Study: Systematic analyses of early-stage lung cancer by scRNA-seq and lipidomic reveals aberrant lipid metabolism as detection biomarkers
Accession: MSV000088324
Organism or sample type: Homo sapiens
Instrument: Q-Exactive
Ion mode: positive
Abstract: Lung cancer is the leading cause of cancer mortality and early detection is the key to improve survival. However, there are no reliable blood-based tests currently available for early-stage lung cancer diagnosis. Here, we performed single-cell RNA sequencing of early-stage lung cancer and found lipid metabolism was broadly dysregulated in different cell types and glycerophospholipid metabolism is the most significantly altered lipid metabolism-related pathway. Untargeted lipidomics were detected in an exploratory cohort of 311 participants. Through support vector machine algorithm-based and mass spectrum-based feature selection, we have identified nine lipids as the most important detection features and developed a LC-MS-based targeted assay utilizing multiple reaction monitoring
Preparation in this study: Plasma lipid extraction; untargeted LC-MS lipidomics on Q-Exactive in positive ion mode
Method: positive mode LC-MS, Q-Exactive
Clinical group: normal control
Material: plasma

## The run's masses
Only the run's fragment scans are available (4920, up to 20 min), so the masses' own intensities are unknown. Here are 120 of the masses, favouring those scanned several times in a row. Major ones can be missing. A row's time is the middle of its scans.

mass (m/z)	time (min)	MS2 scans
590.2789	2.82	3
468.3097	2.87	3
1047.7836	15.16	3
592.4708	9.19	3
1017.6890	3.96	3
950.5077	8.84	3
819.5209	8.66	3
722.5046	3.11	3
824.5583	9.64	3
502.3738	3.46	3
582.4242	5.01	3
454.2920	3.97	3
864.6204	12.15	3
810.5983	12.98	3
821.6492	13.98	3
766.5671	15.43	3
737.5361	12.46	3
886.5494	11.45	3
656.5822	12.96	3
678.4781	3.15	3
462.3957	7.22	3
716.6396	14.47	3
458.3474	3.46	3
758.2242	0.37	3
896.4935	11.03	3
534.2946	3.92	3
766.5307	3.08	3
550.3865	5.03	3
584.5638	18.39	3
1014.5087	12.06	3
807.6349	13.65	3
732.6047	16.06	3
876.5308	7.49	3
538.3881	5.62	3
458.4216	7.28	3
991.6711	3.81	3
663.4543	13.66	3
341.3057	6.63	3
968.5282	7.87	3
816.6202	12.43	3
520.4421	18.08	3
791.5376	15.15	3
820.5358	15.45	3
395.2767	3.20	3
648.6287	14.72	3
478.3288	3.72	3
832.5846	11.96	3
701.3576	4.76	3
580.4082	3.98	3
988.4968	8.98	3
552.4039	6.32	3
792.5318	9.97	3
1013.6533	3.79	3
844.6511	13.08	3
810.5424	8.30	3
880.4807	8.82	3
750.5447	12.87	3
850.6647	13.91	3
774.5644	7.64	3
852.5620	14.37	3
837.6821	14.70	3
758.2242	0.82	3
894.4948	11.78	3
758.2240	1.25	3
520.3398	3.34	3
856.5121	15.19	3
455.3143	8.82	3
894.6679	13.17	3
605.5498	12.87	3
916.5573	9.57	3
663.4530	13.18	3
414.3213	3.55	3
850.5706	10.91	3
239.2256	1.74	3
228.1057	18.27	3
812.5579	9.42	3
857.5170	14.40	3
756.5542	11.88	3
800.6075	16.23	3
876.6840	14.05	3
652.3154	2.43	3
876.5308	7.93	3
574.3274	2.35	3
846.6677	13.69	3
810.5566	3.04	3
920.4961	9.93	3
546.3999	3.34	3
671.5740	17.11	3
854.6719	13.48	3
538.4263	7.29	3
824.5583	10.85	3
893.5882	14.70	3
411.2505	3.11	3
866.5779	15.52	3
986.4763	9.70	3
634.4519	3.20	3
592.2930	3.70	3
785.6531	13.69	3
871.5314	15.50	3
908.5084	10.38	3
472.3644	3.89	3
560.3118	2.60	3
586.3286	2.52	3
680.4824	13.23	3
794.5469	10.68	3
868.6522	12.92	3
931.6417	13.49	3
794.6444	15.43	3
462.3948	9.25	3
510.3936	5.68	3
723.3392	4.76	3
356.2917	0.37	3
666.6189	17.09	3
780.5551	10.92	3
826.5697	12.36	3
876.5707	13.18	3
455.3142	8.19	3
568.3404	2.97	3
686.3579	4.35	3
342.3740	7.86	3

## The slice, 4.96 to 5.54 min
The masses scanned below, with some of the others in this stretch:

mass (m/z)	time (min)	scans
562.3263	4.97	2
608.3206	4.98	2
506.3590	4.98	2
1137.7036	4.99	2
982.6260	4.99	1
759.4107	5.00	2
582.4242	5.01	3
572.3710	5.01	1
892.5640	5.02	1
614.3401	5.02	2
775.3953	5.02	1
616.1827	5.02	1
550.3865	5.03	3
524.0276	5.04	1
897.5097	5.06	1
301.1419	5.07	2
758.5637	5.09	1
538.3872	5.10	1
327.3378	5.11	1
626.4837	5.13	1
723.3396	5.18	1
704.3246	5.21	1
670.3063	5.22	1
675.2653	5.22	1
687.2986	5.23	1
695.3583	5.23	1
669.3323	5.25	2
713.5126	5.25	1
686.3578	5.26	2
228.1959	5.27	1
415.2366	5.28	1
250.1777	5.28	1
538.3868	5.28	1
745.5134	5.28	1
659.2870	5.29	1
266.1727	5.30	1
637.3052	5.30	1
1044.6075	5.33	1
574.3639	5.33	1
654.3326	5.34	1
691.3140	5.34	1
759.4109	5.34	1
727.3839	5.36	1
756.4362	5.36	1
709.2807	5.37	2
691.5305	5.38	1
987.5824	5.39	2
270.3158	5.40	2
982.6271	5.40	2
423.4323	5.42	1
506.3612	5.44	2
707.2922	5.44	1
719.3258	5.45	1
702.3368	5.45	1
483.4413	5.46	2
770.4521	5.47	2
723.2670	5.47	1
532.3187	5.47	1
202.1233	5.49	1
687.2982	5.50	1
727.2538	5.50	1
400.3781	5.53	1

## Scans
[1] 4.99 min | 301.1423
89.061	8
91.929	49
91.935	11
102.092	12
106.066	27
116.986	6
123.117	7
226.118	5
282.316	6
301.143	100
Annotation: Small ions: 106.066 C7H8N+, 89.061 C4H9O2+. Commonly read as 89.061 (polyethylene glycol unit), though other structures fit. No formula scored well. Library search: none.

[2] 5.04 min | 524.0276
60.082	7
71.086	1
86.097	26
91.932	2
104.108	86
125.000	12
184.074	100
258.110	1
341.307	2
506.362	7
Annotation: Small ions: 104.108 C5H14NO+, 86.097 C5H12N+, 60.082 C3H10N+. Commonly read as 104.108 (choline), though other structures fit. Candidate ion formulas, none certain: C18H15NNaO16+ 0.11. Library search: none.

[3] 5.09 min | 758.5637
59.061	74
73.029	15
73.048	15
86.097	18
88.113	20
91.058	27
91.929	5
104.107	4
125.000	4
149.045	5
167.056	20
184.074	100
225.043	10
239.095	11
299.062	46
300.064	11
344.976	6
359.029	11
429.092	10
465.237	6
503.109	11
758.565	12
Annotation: Likely formula C42H80NO8P ([M+H]+, ion C42H81NO8P+).

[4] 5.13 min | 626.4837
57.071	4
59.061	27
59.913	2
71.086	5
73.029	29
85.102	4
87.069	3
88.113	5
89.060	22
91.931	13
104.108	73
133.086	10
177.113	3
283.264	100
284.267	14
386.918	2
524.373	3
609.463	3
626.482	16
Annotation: Composition C32H68NO10+; not identified further. Likely class: Fatty Acyls.
Peaks: 57.071: C4H9+; 71.086: C5H11+; 73.029: C3H5O2+; 89.060: C4H9O2+; 133.086: C6H13O3+; 283.264: C18H35O2+; 626.482: C32H68NO10+ precursor

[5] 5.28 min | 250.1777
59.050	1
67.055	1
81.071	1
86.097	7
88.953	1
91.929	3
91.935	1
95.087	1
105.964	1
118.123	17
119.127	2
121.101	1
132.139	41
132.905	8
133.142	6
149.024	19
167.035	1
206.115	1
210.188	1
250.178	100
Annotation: Composition C13H25NNaO2+; not identified further. This ion alone may not settle the call.
Peaks: 86.097: C5H12N+ (loss of C8H13NaO2); 118.123: C6H16NO+ (loss of C7H9NaO); 132.139: C7H18NO+ (loss of C6H7NaO); 250.178: C13H25NNaO2+ precursor

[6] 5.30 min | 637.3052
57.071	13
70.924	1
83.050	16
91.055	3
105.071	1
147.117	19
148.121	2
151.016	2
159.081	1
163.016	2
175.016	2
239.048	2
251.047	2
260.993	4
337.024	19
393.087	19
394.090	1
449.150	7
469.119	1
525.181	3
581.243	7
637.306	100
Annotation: Tentative composition C33H51O8P2+.
Peaks: 57.071: C4H9+; 83.050: C5H7O+; 91.055: C7H7+; 105.071: C8H9+; 147.117: C11H15+; 151.016: C4H8O4P+; 159.081: C11H11O+; 163.016: C5H8O4P+; 175.016: C6H8O4P+; 260.993: C5H11O8P2+; 393.087: C15H23O8P2+; 449.150: C19H31O8P2+ (loss of C14H20); 469.119: C21H27O8P2+ (loss of C12H24); 525.181: C25H35O8P2+ (loss of C8H16); 581.243: C29H43O8P2+ (loss of C4H8); 637.306: C33H51O8P2+ precursor

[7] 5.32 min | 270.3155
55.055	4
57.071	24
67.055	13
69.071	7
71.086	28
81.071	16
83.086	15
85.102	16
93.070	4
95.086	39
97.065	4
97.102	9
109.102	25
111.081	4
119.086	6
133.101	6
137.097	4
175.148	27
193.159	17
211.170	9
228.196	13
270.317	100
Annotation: Composition C18H40N+; not identified further.

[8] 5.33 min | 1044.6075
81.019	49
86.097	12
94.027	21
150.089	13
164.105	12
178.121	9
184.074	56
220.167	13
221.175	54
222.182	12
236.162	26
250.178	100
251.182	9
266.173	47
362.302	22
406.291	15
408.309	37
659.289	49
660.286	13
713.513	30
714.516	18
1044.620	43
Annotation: Small ions: 86.097 C5H12N+. No formula scored well. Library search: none.

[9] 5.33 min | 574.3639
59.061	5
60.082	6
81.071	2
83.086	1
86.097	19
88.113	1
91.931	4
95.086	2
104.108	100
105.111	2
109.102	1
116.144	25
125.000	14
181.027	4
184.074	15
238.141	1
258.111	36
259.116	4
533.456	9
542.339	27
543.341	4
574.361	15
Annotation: Tentative composition C28H58KNO6P+.
Peaks: 60.082: C3H10N+; 86.097: C5H12N+; 104.108: C5H14NO+; 116.144: C7H18N+; 542.339: C27H54KNO5P+ (loss of CH4O); 574.361: C28H58KNO6P+ precursor

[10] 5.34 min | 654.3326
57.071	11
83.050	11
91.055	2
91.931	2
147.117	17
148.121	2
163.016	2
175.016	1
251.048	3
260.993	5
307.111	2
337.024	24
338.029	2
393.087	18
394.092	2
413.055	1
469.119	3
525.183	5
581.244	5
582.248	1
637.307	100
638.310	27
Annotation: Tentatively CC(C)(C)c1ccc(OP2(=O)OCC3(CO2)COP(=O)(Oc2ccc(C(C)(C)C)cc2C(C)(C)C)OC3)c(C(C)(C)C)c1 (C33H50O8P2, [M+NH4]+).
Chance of each structure for C33H50O8P2 [M+NH4]+: 0.63 CC(C)(C)c1ccc(OP2(=O)OCC3(CO2)COP(=O)(Oc2ccc(C(C)(C)C)cc2C(C)(C)C)OC3)c(C(C)(C)C)c1; 0.37 none of these
Peaks: 57.071: C4H9+; 83.050: C5H7O+; 147.117: C11H15+; 260.993: C5H11O8P2+; 393.087: C15H23O8P2+; 525.183: C25H35O8P2+ (loss of C8H19N); 581.244: C29H43O8P2+ (loss of C4H11N); 637.307: C33H51O8P2+ (loss of NH3)

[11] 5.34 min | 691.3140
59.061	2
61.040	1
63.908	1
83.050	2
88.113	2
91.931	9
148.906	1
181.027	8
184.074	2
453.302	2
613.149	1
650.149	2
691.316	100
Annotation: Tentative composition C34H54NaO9P2+. This ion alone may not settle the call.

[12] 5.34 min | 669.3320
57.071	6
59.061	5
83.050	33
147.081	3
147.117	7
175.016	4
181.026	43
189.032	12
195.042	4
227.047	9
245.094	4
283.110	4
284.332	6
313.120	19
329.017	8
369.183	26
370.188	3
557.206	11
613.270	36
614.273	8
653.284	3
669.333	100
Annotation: Likely formula C34H54O9P2 ([M+H]+, ion C34H55O9P2+).
Chance of each structure for C34H54O9P2 [M+H]+: 0.19 COP(=O)(OCC1(CO)COP(=O)(Oc2ccc(C(C)(C)C)cc2C(C)(C)C)OC1)Oc1ccc(C(C)(C)C)cc1C(C)(C)C (in silico); 0.81 none of these
Peaks: 57.071: C4H9+; 83.050: C5H7O+; 147.081: C10H11O+; 147.117: C11H15+; 175.016: C6H8O4P+; 181.026: C5H10O5P+; 189.032: C7H10O4P+; 195.042: C6H12O5P+; 227.047: C10H12O4P+; 245.094: C11H18O4P+; 283.110: C14H20O4P+; 313.120: C15H22O5P+; 369.183: C19H30O5P+; 557.206: C26H39O9P2+ (loss of C8H16); 613.270: C30H47O9P2+ (loss of C4H8); 669.333: C34H55O9P2+ precursor

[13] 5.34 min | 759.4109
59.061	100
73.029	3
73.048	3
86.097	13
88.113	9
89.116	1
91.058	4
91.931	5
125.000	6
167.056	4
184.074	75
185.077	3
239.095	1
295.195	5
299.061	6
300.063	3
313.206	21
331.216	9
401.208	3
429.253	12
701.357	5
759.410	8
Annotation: Small ions: 88.113 C5H14N+, 86.097 C5H12N+, 59.061 C2H7N2+. No formula scored well. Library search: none.

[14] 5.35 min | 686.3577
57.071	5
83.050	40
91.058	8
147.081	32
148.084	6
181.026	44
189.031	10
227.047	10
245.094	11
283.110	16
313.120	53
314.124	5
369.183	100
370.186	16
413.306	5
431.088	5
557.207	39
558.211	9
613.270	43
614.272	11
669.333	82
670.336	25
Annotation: Elutes with scan 12, and the two masses fit one molecule, C34H54O9P2, as [M+H]+ there and [M+NH4]+ here. That would make the ion C34H58NO9P2+.
Peaks: 57.071: C4H9+; 83.050: C5H7O+; 147.081: C10H11O+; 181.026: C5H10O5P+; 189.031: C7H10O4P+; 227.047: C10H12O4P+; 245.094: C11H18O4P+; 283.110: C14H20O4P+; 313.120: C15H22O5P+; 369.183: C19H30O5P+; 557.207: C26H39O9P2+ (loss of C8H19N); 613.270: C30H47O9P2+ (loss of C4H11N); 669.333: C34H55O9P2+ (loss of NH3)

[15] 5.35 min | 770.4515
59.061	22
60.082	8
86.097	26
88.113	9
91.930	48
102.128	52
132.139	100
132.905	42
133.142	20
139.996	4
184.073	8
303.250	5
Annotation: Small ions: 132.139 C7H18NO+, 102.128 C6H16N+, 88.113 C5H14N+, 86.097 C5H12N+, 60.082 C3H10N+, 59.061 C2H7N2+. No formula scored well. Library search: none.

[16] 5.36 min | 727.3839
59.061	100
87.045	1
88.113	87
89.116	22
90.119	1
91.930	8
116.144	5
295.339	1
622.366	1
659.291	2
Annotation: Tentative composition C36H61N2O9P2+. This ion alone may not settle the call.
Peaks: 59.061: C2H7N2+; 88.113: C5H14N+; 116.144: C7H18N+

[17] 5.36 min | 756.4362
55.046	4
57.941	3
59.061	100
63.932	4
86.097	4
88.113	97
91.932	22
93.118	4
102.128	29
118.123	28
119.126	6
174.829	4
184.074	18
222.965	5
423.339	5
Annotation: Small ions: 118.123 C6H16NO+, 102.128 C6H16N+, 88.113 C5H14N+, 59.061 C2H7N2+. No formula scored well. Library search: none.

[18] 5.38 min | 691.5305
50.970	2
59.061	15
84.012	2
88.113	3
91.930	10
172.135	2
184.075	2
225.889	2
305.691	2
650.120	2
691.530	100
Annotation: Small ions: 88.113 C5H14N+, 59.061 C2H7N2+. No formula scored well. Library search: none.

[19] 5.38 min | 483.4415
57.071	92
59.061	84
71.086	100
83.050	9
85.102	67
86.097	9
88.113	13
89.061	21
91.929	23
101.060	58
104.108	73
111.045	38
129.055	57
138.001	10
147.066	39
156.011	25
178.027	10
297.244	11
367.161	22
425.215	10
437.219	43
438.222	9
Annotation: Likely formula C30H58O4 ([M+H]+, ion C30H59O4+). Likely class: Fatty Acyls. This scan alone may not settle the call.
Chance of each structure for C30H58O4 [M+H]+: 0.15 bis(10-methylundecyl) hexanedioate, CC(C)CCCCCCCCCOC(=O)CCCCC(=O)OCCCCCCCCCC(C)C; 0.14 didodecyl hexanedioate, CCCCCCCCCCCCOC(=O)CCCCC(=O)OCCCCCCCCCCCC; 0.04 bis(2-ethyldecyl) hexanedioate, CCCCCCCCC(CC)COC(=O)CCCCC(=O)OCC(CC)CCCCCCCC; 0.04 bis(2-butyloctyl) hexanedioate, CCCCCCC(CCCC)COC(=O)CCCCC(=O)OCC(CCCC)CCCCCC; 0.63 none of these
Peaks: 57.071: C4H9+; 71.086: C5H11+; 83.050: C5H7O+; 85.102: C6H13+; 101.060: C5H9O2+; 111.045: C6H7O2+; 129.055: C6H9O3+; 147.066: C6H11O4+; 297.244: C18H33O3+ (loss of C12H26O)

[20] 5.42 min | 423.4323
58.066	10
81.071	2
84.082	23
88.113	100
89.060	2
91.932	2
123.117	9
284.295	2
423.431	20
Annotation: Likely N-(2,2,6,6-tetramethylpiperidin-4-yl)octadecanamide, CCCCCCCCCCCCCCCCCC(=O)NC1CC(C)(C)NC(C)(C)C1 or a close isomer (C27H54N2O, [M+H]+).
Peaks: 58.066: C3H8N+; 84.082: C5H10N+; 88.113: C5H14N+; 123.117: C9H15+; 423.431: C27H55N2O+ precursor

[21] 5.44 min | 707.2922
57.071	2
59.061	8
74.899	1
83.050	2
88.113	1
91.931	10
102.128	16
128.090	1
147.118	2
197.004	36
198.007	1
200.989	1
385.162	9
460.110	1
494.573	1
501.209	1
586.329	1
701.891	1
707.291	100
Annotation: Tentative composition C34H54KO9P2+. This ion alone may not settle the call.

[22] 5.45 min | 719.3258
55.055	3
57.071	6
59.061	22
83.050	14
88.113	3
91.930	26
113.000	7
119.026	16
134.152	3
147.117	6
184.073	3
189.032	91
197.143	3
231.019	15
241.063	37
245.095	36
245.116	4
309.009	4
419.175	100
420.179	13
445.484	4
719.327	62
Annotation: Small ions: 59.061 C2H7N2+, 57.071 C4H9+. No formula scored well. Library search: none.

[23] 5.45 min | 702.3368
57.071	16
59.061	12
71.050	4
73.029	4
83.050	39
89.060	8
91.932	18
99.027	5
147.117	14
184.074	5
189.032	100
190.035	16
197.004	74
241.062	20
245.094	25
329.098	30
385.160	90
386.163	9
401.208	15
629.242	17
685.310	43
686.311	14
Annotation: Losses from the precursor: NH3 to 685.310. Candidate ion formulas, none certain: C40H46F2N3O6+ 0.75; C39H48N3O9+ 0.09. If C40H46F2N3O6+: assigned product ions: 685.310 C40H43F2N2O6+, 147.117 C11H15+, 99.027 C2H5F2O2+, 83.050 C5H7O+, 71.050 C4H7O+, 59.061 C2H7N2+, 57.071 C4H9+. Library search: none.

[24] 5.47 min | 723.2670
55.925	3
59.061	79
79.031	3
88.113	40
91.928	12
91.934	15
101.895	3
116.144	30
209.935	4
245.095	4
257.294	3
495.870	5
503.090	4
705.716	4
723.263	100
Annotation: Small ions: 116.144 C7H18N+, 88.113 C5H14N+, 59.061 C2H7N2+. No formula scored well. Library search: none.

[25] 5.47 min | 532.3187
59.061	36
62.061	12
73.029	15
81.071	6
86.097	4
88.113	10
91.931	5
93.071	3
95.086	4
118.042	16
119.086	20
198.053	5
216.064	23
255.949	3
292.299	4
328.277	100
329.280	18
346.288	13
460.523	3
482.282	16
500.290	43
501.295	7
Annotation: Small ions: 88.113 C5H14N+, 81.071 C6H9+, 73.029 C3H5O2+, 62.061 C2H8NO+, 59.061 C2H7N2+. No formula scored well. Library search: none.

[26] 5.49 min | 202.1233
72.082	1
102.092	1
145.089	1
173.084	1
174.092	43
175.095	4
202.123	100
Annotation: Tentatively 6-ethoxy-2,4-dimethylquinoline, CCOc1ccc2nc(C)cc(C)c2c1 (C13H15NO, [M+H]+).
Chance of each structure for C13H15NO [M+H]+: 0.66 6-ethoxy-2,4-dimethylquinoline, CCOc1ccc2nc(C)cc(C)c2c1; 0.34 none of these
Peaks: 174.092: C11H12NO+ (loss of C2H4); 202.123: C13H16NO+ precursor

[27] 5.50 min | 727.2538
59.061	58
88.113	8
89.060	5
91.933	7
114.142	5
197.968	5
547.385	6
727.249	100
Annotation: Small ions: 89.060 C4H9O2+, 88.113 C5H14N+, 59.061 C2H7N2+. No formula scored well. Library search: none.

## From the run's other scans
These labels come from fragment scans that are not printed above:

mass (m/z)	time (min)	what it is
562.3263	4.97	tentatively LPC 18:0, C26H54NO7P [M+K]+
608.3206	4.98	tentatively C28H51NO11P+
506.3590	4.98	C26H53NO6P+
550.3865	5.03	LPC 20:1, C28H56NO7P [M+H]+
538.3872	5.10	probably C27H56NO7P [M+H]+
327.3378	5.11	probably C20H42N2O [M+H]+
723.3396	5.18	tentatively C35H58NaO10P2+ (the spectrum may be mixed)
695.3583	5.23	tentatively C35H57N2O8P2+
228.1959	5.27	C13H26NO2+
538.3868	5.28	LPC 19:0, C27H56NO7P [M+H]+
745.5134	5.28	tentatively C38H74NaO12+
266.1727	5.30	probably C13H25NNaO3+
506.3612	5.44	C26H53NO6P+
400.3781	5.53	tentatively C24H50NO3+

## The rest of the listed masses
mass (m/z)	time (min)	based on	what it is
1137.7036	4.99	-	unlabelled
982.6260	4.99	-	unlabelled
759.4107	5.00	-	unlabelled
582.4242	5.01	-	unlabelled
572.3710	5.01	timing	probably [M+Na]+ of the molecule that gives 550.3865 (LPC 20:1)
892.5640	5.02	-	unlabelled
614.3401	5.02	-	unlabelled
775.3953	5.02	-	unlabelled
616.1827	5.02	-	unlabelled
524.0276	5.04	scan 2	unlabelled
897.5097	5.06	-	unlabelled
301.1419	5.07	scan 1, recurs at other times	unlabelled (perhaps background, or a peak's tail)
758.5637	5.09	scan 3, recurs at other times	probably C42H80NO8P [M+H]+ (perhaps background, or a peak's tail)
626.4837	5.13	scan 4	C32H68NO10+
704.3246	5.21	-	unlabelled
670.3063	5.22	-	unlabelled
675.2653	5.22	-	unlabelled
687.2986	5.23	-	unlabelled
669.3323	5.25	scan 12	probably C34H54O9P2 [M+H]+
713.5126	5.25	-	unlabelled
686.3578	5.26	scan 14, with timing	probably [M+NH4]+ of the molecule that gives 669.3323 (C34H54O9P2)
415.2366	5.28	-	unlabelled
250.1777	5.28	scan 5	probably C13H25NNaO2+
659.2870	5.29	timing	probably [M+Na]+ of the molecule that gives 654.3326 (C33H50O8P2), usually a lab contaminant
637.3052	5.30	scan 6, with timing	probably [M+H]+ of the molecule that gives 654.3326 (C33H50O8P2), usually a lab contaminant
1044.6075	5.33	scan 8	unlabelled
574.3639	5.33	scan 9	tentatively C28H58KNO6P+
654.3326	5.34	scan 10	tentatively CC(C)(C)c1ccc(OP2(=O)OCC3(CO2)COP(=O)(Oc2ccc(C(C)(C)C)cc2C(C)(C)C)OC3)c(C(C)(C)C)c1, C33H50O8P2 [M+NH4]+, usually a lab contaminant
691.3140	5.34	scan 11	tentatively C34H54NaO9P2+
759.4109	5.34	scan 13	unlabelled
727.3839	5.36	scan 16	tentatively C36H61N2O9P2+
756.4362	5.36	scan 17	unlabelled
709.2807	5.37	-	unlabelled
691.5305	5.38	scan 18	unlabelled
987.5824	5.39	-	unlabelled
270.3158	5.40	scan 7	probably C18H40N+
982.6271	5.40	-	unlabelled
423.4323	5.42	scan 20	likely N-(2,2,6,6-tetramethylpiperidin-4-yl)octadecanamide or an isomer, C27H54N2O [M+H]+, usually a lab contaminant
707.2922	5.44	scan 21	tentatively C34H54KO9P2+
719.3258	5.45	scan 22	unlabelled
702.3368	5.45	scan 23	unlabelled
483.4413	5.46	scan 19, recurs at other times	probably C30H58O4 [M+H]+ (perhaps background, or a peak's tail)
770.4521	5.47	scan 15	unlabelled
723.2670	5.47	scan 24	unlabelled
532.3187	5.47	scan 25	unlabelled
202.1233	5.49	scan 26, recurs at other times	tentatively 6-ethoxy-2,4-dimethylquinoline, C13H15NO [M+H]+ (perhaps background, or a peak's tail)
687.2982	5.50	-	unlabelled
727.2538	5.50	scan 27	unlabelled

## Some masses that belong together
- At 5.03 min, 2 masses probably come from one molecule, LPC 20:1 (C28H56NO7P): 550.3865 [M+H]+ and 572.3710 [M+Na]+.
- At 5.25 min, 2 masses probably come from one molecule, C34H54O9P2: 669.3323 [M+H]+ and 686.3578 [M+NH4]+.
- At 5.34 min, 3 masses probably come from one molecule, tentatively CC(C)(C)c1ccc(OP2(=O)OCC3(CO2)COP(=O)(Oc2ccc(C(C)(C)C)cc2C(C)(C)C)OC3)c(C(C)(C)C)c1 (C33H50O8P2), usually a lab contaminant: 654.3326 [M+NH4]+, 637.3052 [M+H]+ and 659.2870 [M+Na]+.